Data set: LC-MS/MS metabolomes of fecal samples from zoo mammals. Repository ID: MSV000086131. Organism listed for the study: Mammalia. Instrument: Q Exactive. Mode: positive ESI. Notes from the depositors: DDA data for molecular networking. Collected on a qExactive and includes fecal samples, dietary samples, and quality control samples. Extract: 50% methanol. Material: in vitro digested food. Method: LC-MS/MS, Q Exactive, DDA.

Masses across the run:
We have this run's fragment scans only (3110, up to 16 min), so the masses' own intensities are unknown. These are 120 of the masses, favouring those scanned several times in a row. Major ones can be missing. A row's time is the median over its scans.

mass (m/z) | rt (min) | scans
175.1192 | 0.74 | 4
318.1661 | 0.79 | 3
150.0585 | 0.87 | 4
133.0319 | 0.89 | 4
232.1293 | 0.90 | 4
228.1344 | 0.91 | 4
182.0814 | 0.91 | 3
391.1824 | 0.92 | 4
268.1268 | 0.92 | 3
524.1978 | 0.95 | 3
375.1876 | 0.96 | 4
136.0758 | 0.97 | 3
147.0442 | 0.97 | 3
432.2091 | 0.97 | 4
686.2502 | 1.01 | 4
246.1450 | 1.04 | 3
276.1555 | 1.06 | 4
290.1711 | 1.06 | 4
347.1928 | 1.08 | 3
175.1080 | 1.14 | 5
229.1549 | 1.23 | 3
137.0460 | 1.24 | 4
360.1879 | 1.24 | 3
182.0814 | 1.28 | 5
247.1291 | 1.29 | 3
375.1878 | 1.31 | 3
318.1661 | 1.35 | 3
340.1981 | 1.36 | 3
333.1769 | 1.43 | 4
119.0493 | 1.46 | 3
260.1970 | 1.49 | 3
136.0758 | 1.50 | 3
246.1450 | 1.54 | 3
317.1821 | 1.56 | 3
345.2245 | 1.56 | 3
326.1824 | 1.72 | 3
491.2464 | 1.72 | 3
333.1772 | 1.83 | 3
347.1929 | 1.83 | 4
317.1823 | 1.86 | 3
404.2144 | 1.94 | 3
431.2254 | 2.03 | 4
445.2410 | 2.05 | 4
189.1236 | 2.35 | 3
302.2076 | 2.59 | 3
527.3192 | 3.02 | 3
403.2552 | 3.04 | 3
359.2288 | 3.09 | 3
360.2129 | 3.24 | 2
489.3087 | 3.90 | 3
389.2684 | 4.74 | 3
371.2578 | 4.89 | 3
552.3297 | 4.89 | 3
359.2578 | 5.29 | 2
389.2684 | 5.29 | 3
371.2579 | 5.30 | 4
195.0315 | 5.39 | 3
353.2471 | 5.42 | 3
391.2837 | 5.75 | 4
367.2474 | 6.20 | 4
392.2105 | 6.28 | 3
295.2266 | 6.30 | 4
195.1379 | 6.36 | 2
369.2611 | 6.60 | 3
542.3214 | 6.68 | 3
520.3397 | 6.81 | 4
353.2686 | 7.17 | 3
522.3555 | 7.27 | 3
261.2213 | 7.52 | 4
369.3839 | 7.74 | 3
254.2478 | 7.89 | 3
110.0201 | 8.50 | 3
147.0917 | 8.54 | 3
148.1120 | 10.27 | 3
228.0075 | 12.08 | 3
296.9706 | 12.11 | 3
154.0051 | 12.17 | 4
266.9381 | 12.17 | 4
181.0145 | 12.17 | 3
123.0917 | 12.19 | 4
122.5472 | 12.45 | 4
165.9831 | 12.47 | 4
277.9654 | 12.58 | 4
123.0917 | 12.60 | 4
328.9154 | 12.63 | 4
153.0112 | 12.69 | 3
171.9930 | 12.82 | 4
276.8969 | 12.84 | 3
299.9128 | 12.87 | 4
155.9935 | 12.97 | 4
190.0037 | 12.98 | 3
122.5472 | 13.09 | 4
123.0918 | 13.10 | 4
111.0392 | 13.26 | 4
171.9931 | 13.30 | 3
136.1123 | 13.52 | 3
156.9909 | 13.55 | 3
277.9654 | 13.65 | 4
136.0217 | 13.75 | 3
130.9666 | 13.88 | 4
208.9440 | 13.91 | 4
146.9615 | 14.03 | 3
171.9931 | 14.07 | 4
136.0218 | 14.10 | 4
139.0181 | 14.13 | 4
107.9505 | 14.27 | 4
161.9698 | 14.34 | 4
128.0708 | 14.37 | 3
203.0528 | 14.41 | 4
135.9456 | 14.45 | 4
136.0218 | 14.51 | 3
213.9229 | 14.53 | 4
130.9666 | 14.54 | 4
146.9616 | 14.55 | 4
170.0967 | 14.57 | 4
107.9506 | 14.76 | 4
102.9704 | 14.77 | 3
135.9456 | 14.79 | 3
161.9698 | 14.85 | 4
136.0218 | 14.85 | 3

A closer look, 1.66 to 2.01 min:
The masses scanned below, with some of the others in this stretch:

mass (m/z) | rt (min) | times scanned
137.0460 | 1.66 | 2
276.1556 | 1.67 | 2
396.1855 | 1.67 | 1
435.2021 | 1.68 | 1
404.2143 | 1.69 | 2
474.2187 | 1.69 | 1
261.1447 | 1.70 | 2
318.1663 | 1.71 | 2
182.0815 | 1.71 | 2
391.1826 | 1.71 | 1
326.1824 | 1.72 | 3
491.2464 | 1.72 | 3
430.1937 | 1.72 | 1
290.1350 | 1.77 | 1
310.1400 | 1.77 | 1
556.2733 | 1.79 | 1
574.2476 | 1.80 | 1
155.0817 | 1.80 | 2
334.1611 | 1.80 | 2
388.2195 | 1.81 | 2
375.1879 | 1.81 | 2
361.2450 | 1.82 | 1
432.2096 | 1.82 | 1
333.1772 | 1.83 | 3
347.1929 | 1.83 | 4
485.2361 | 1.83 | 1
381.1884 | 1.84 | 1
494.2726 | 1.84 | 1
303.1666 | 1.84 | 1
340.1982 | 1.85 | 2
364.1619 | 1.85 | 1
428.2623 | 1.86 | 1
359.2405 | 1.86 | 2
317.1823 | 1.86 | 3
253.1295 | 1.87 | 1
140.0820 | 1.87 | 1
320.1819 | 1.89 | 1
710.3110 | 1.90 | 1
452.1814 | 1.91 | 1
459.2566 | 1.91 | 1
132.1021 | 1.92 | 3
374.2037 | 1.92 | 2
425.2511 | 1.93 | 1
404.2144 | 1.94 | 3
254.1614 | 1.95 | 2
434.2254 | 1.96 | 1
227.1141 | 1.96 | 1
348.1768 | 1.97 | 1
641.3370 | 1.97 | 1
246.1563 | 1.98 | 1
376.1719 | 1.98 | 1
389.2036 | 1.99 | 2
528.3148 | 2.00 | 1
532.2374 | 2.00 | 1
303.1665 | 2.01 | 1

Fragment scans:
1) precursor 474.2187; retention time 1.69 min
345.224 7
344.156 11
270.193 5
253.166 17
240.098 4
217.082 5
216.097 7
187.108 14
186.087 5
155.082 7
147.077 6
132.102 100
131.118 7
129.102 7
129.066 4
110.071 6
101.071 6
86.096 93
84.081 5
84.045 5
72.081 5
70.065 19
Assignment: Best ion formula, uncertain: C19H32N5O9+. Another ion of the same compound would help confirm this. Estimated probability 0.61.

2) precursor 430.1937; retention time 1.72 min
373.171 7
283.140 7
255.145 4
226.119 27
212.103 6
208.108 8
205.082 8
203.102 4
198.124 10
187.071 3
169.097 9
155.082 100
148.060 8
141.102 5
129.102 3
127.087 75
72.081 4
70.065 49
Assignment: Fragments: 226.119 C10H16N3O3+, 198.124 C9H16N3O2+, 169.097 C8H13N2O2+, 155.082 C7H11N2O2+, 127.087 C6H11N2O+, 70.065 C4H8N+. Likely formula C17H27N5O8 ([M+H]+, ion C17H28N5O8+). Estimated probability 0.99. Class: Polypeptides.
Ranked candidates for C17H27N5O8 [M+H]+: CC(NC(=O)C1CCCN1C(=O)CN)C(=O)NCC(=O)NC(CCC(=O)O)C(=O)O (in silico) (0.22) | not listed (0.78)

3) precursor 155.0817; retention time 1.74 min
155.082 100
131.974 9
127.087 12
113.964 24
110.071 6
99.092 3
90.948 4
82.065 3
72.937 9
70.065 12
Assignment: Mass differences fit CO to 127.087. The ion is C7H11N2O2+.

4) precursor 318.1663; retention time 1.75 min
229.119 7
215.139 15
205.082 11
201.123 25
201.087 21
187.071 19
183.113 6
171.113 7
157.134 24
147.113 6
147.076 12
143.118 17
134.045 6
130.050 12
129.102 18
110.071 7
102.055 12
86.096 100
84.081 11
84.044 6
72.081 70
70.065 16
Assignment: Likely formula C13H23N3O6 ([M+H]+, ion C13H24N3O6+). Estimated probability 0.96.

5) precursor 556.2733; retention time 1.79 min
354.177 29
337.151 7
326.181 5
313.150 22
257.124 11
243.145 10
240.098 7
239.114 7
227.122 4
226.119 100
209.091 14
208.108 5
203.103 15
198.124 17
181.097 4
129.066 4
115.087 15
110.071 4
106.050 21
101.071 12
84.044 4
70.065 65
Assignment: Likely formula C23H37N7O9 ([M+H]+, ion C23H38N7O9+). This scan alone may not settle the call. Estimated probability 0.77.

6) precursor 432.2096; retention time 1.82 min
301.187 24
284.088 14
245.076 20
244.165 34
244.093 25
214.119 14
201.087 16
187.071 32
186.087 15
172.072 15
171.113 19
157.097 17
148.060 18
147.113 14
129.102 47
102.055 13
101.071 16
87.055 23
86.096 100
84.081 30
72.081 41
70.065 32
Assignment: Likely formula C17H29N5O8 ([M+H]+, ion C17H30N5O8+). Estimated probability 0.94. Class: Polypeptides.
Ranked candidates for C17H29N5O8 [M+H]+: CCC(C)C(N)C(=O)NCC(=O)NC(CC(N)=O)C(=O)NC(CCC(=O)O)C(=O)O (in silico) (0.10) | not listed (0.90)

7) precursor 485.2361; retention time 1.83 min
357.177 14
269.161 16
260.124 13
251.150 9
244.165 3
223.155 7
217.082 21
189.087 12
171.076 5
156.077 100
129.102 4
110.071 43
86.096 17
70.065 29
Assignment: Peaks explained: 269.161 C12H21N4O3+, 217.082 C8H13N2O5+, 156.077 C6H10N3O2+, 110.071 C5H8N3+, 86.096 C5H12N+, 70.065 C4H8N+. Likely formula C20H32N6O8 ([M+H]+, ion C20H33N6O8+). Estimated probability 0.95. Class: Polypeptides.
Ranked candidates for C20H32N6O8 [M+H]+: CC(C)CC(NC(=O)C(CCC(=O)O)NC(=O)C(N)CO)C(=O)NC(Cc1cnc[nH]1)C(=O)O (in silico) (0.09) | CCC(C)C(NC(=O)C(CCC(=O)O)NC(=O)C(N)CO)C(=O)NC(Cc1cnc[nH]1)C(=O)O (in silico) (0.08) | not listed (0.83)

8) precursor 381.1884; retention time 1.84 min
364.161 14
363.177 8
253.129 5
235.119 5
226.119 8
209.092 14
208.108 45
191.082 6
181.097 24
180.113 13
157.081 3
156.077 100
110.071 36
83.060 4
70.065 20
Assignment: Assigned ions: 208.108 C10H14N3O2+, 156.077 C6H10N3O2+. Likely formula C16H24N6O5 ([M+H]+, ion C16H25N6O5+). Estimated probability 1.00. Class: Polypeptides.
Ranked candidates for C16H24N6O5 [M+H]+: NC(=O)CCC(N)C(=O)N1CCCC1C(=O)NC(Cc1cnc[nH]1)C(=O)O (0.48) | not listed (0.52)

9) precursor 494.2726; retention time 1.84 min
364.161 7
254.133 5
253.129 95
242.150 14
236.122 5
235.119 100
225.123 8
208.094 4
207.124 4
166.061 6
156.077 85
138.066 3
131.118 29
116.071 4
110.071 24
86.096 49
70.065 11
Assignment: Fragment formulas: 253.129 C11H17N4O3+, 235.119 C11H15N4O2+, 156.077 C6H10N3O2+, 86.096 C5H12N+. Likely formula C22H35N7O6 ([M+H]+, ion C22H36N7O6+). Estimated probability 0.98. Class: Polypeptides.
Ranked candidates for C22H35N7O6 [M+H]+: CC(C)CC(N)C(=O)NC(CCC(N)=O)C(=O)N1CCCC1C(=O)NC(Cc1cnc[nH]1)C(=O)O (in silico) (0.08) | CCC(C)C(N)C(=O)NC(CCC(N)=O)C(=O)N1CCCC1C(=O)NC(Cc1cnc[nH]1)C(=O)O (in silico) (0.05) | not listed (0.87)

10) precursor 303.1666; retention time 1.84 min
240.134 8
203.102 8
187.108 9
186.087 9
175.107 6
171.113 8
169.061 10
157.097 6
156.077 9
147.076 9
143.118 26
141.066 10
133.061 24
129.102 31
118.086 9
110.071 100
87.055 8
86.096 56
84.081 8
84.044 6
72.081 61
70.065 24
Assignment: Assigned product ions: 110.071 C5H8N3+, 72.081 C4H10N+. Likely formula C12H22N4O5 ([M+H]+, ion C12H23N4O5+). Estimated probability 0.95.

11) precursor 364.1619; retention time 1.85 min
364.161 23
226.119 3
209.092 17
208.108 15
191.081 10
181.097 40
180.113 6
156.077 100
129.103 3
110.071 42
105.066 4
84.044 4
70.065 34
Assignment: Comes out with scan 8, and the two masses fit one molecule, C16H24N6O5, as [M+H]+ there and [M+H-NH3]+ here. That would make the ion C16H22N5O5+.
Ranked candidates: O=C1CCC(C(=O)N2CCCC2C(=O)NC(Cc2cnc[nH]2)C(=O)O)N1 as [M+H]+ (in silico) (0.17) | NC(CCC(=O)O)C(=O)N1CCCC1C(=O)NC(Cc1cnc[nH]1)C(=O)O as [M+H-H2O]+ (0.08) | O=C1CCC(C(=O)NC(CC2C=NC=N2)C(=O)N2CCCC2C(=O)O)N1 as [M+H]+ (0.03) | not listed (0.72)

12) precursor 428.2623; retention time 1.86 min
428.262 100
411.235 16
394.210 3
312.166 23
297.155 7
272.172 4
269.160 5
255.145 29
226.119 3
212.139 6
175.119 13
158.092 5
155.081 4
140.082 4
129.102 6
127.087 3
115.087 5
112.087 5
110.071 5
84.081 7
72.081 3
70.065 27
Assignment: Likely formula C18H33N7O5 ([M+H]+, ion C18H34N7O5+). Estimated probability 0.96. Class: Polypeptides.

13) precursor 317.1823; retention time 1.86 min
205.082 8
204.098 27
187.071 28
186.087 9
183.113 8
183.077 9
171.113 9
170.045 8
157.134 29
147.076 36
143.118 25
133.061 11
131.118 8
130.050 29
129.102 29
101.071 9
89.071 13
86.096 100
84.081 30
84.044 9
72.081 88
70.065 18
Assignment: Likely formula C13H24N4O5 ([M+H]+, ion C13H25N4O5+). Estimated probability 0.95.

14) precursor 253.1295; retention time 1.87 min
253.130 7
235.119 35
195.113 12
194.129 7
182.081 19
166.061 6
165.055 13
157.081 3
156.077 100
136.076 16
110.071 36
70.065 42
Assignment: Assigned product ions: 156.077 C6H10N3O2+, 70.065 C4H8N+. The ion is C11H17N4O3+. Estimated probability 1.00. Class: Carboxylic acids and derivatives.

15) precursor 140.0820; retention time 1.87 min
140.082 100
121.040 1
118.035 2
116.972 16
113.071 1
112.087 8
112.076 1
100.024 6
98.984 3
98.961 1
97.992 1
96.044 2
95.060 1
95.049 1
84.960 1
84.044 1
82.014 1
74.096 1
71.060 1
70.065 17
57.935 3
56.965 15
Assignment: Mass differences fit CO to 112.087. Peaks explained: 112.087 C5H10N3+, 96.044 C5H6NO+, 95.060 C5H7N2+, 84.044 C4H6NO+, 71.060 C3H7N2+, 70.065 C4H8N+. Best ion formula, uncertain: C6H10N3O+.

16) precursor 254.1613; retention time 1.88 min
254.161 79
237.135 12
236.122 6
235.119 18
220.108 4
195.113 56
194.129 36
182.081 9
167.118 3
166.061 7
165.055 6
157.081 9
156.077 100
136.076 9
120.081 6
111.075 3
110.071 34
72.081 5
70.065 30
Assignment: Peaks explained: 195.113 C10H15N2O2+, 156.077 C6H10N3O2+. The ion is C11H20N5O2+. Estimated probability 0.96. Class: Carboxylic acids and derivatives.
Ranked candidates for C11H19N5O2 [M+H]+: Verpacamide A, NC(N)=NCCCC1NC(=O)C2CCCN2C1=O (0.23) | not listed (0.77)

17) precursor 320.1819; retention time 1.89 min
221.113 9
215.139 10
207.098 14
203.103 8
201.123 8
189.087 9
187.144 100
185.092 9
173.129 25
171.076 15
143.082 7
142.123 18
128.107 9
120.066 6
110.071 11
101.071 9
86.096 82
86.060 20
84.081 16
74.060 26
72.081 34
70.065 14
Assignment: Peaks explained: 187.144 C9H19N2O2+, 173.129 C8H17N2O2+, 86.096 C5H12N+, 86.060 C4H8NO+, 74.060 C3H8NO+, 72.081 C4H10N+. Likely formula C13H25N3O6 ([M+H]+, ion C13H26N3O6+). Estimated probability 0.98.
Ranked candidates for C13H25N3O6 [M+H]+: Leu-Thr-Ser, CC(C)CC(N)C(=O)NC(C(=O)NC(CO)C(=O)O)C(C)O (0.12) | not listed (0.88)

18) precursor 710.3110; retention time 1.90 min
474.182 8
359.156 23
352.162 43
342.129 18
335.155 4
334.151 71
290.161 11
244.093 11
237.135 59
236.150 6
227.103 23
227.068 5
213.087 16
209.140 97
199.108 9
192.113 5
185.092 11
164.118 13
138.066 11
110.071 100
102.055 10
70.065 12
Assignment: Small ions: 164.118 C9H14N3+, 138.066 C6H8N3O+, 110.071 C5H8N3+, 102.055 C4H8NO2+, 70.065 C4H8N+. Possible markers: 110.071 (histidine immonium). Ranked ion formulas (unconfirmed): C28H48N5O16+ 0.16. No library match.

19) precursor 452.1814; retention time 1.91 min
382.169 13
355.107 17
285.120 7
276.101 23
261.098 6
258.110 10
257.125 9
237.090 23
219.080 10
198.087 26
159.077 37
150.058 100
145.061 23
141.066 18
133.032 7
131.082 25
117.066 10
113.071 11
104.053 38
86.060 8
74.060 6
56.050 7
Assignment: Fragment formulas: 276.101 C10H18N3O4S+, 198.087 C8H12N3O3+, 159.077 C6H11N2O3+, 150.058 C5H12NO2S+, 131.082 C5H11N2O2+, 104.053 C4H10NS+. Likely formula C16H29N5O8S ([M+H]+, ion C16H30N5O8S+). Estimated probability 0.99. Class: Polypeptides.

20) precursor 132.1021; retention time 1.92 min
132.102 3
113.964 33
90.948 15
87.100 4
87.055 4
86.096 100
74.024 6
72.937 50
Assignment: Fragments: 86.096 C5H12N+, 74.024 C2H4NO2+. The ion is C6H14NO2+. Estimated probability 1.00. Class: Carboxylic acids and derivatives. May be an in-source fragment.

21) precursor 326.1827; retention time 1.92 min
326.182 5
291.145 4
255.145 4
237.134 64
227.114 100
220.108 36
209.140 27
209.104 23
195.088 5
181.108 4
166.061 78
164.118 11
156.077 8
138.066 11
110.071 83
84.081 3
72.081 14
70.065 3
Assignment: Fragment formulas: 237.134 C11H17N4O2+, 227.114 C9H15N4O3+, 166.061 C7H8N3O2+, 110.071 C5H8N3+. [M+H]+ of C14H23N5O4; a weak lead is CC(NC(=O)C(Cc1cnc[nH]1)NC(=O)C(N)C(C)C)C(=O)O or something close to it. Estimated probability 0.66. Class: Polypeptides.

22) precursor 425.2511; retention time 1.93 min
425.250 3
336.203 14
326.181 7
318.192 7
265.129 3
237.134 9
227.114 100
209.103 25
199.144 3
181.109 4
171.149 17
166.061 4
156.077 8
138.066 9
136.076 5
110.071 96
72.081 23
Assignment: Fragments: 227.114 C9H15N4O3+, 209.103 C9H13N4O2+, 110.071 C5H8N3+, 72.081 C4H10N+. Likely formula C19H32N6O5 ([M+H]+, ion C19H33N6O5+). Estimated probability 0.99. Class: Polypeptides.
Ranked candidates for C19H32N6O5 [M+H]+: CC(NC(=O)C(Cc1cnc[nH]1)NC(=O)C(NC(=O)C(N)C(C)C)C(C)C)C(=O)O (in silico) (0.22) | not listed (0.78)

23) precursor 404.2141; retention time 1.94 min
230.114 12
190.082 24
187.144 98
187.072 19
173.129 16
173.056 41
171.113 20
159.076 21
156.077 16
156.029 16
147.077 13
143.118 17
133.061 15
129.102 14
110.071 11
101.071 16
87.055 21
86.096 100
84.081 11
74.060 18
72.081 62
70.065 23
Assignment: Peaks explained: 187.144 C9H19N2O2+, 173.056 C6H9N2O4+, 86.096 C5H12N+, 72.081 C4H10N+. Likely formula C16H29N5O7 ([M+H]+, ion C16H30N5O7+). Estimated probability 0.98. Class: Polypeptides.

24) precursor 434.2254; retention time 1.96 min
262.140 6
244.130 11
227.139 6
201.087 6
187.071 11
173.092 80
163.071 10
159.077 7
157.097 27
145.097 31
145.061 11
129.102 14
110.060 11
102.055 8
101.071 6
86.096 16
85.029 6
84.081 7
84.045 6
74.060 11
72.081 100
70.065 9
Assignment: Best ion formula, uncertain: C17H32N5O8+. This scan alone may not settle the call. Estimated probability 0.59.

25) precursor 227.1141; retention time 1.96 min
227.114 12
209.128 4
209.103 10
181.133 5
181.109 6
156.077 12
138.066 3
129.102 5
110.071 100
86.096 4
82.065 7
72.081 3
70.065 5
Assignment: Assigned ions: 156.077 C6H10N3O2+, 110.071 C5H8N3+. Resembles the [M+H]+ spectrum of Histidinyl-Leucine (CC(C)CC(NC(=O)C(N)Cc1c[nH]cn1)C(=O)O, m/z 269.1608); the precursor differs by -C3H6. Formula C9H14N4O3, [M+H]+. The formula is firmer than the structure.

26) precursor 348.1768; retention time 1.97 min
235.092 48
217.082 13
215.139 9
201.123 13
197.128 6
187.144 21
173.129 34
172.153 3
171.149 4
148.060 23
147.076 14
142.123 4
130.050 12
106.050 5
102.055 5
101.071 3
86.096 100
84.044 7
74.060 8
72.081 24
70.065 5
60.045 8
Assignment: Assigned product ions: 235.092 C8H15N2O6+, 173.129 C8H17N2O2+, 86.096 C5H12N+, 72.081 C4H10N+. Likely formula C14H25N3O7 ([M+H]+, ion C14H26N3O7+). Estimated probability 0.96. Class: Polypeptides.
Ranked candidates for C14H25N3O7 [M+H]+: Leu-Ser-Glu, CC(C)CC(N)C(=O)NC(CO)C(=O)NC(CCC(=O)O)C(=O)O (0.14) | not listed (0.86)

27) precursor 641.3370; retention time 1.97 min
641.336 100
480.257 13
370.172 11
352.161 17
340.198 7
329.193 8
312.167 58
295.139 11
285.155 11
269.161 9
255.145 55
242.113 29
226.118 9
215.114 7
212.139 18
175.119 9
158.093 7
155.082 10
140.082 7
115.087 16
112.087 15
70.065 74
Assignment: Assigned product ions: 255.145 C11H19N4O3+, 242.113 C10H16N3O4+, 212.139 C10H18N3O2+, 70.065 C4H8N+. Likely formula C26H44N10O9 ([M+H]+, ion C26H45N10O9+). Estimated probability 0.90. Class: Polypeptides.

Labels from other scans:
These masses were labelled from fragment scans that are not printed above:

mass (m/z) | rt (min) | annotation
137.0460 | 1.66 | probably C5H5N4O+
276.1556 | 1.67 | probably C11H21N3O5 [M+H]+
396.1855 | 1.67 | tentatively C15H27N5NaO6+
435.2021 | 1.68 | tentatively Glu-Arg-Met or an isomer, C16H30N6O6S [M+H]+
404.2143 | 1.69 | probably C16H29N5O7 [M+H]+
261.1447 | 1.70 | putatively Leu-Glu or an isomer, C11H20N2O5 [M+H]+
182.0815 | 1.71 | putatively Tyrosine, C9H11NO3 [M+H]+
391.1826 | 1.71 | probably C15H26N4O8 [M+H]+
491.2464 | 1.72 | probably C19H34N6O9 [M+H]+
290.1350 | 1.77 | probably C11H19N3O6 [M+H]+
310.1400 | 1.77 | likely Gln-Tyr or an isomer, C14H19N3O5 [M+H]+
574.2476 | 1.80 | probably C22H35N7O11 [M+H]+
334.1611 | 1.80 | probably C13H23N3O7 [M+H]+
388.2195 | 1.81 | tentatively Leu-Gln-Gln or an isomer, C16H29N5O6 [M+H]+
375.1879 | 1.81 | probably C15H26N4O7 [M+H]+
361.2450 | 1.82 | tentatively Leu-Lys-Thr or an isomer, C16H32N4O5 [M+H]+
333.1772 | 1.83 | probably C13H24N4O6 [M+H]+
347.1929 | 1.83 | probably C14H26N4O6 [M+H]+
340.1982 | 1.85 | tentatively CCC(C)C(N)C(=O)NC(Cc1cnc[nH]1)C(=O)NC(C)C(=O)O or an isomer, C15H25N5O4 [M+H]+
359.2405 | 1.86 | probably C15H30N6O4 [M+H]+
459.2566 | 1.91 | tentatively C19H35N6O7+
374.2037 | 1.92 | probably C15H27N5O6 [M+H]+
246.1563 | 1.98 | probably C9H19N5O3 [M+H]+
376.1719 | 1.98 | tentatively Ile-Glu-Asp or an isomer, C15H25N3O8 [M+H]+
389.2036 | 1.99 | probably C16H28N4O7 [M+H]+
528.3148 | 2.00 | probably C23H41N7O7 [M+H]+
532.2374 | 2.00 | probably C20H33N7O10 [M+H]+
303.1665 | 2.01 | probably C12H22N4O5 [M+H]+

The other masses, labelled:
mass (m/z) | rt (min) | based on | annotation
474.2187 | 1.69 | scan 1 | tentatively C19H32N5O9+
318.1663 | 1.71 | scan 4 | probably C13H23N3O6 [M+H]+
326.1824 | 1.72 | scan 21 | tentatively CC(NC(=O)C(Cc1cnc[nH]1)NC(=O)C(N)C(C)C)C(=O)O or an isomer, C14H23N5O4 [M+H]+
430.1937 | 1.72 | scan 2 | probably C17H27N5O8 [M+H]+
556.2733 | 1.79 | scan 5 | probably C23H37N7O9 [M+H]+
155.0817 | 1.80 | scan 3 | probably C7H11N2O2+
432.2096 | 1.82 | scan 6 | probably C17H29N5O8 [M+H]+
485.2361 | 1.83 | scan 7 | probably C20H32N6O8 [M+H]+
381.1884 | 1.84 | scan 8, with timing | probably [M+NH4]+ of the molecule that gives 364.1619 (C16H21N5O5)
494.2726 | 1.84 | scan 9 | probably C22H35N7O6 [M+H]+
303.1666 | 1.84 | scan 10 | probably C12H22N4O5 [M+H]+
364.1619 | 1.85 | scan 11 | probably C16H21N5O5 [M+H]+
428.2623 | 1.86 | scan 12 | probably C18H33N7O5 [M+H]+
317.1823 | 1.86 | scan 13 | probably C13H24N4O5 [M+H]+
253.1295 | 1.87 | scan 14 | C11H17N4O3+
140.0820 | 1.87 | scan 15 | tentatively C6H10N3O+
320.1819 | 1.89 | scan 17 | probably C13H25N3O6 [M+H]+
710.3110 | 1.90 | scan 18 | not assigned
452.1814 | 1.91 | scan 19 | probably C16H29N5O8S [M+H]+
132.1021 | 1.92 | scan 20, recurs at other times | C6H14NO2+ (perhaps background, or a peak's tail)
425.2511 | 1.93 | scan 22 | probably C19H32N6O5 [M+H]+
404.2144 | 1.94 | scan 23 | probably C16H29N5O7 [M+H]+
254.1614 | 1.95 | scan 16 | C11H20N5O2+
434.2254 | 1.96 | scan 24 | tentatively C17H32N5O8+
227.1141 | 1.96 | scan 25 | probably C9H14N4O3 [M+H]+
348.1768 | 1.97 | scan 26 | probably C14H25N3O7 [M+H]+
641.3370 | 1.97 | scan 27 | probably C26H44N10O9 [M+H]+

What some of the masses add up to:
- At 1.85 min, 2 masses probably come from one molecule, C16H21N5O5: 364.1619 [M+H]+ and 381.1884 [M+NH4]+.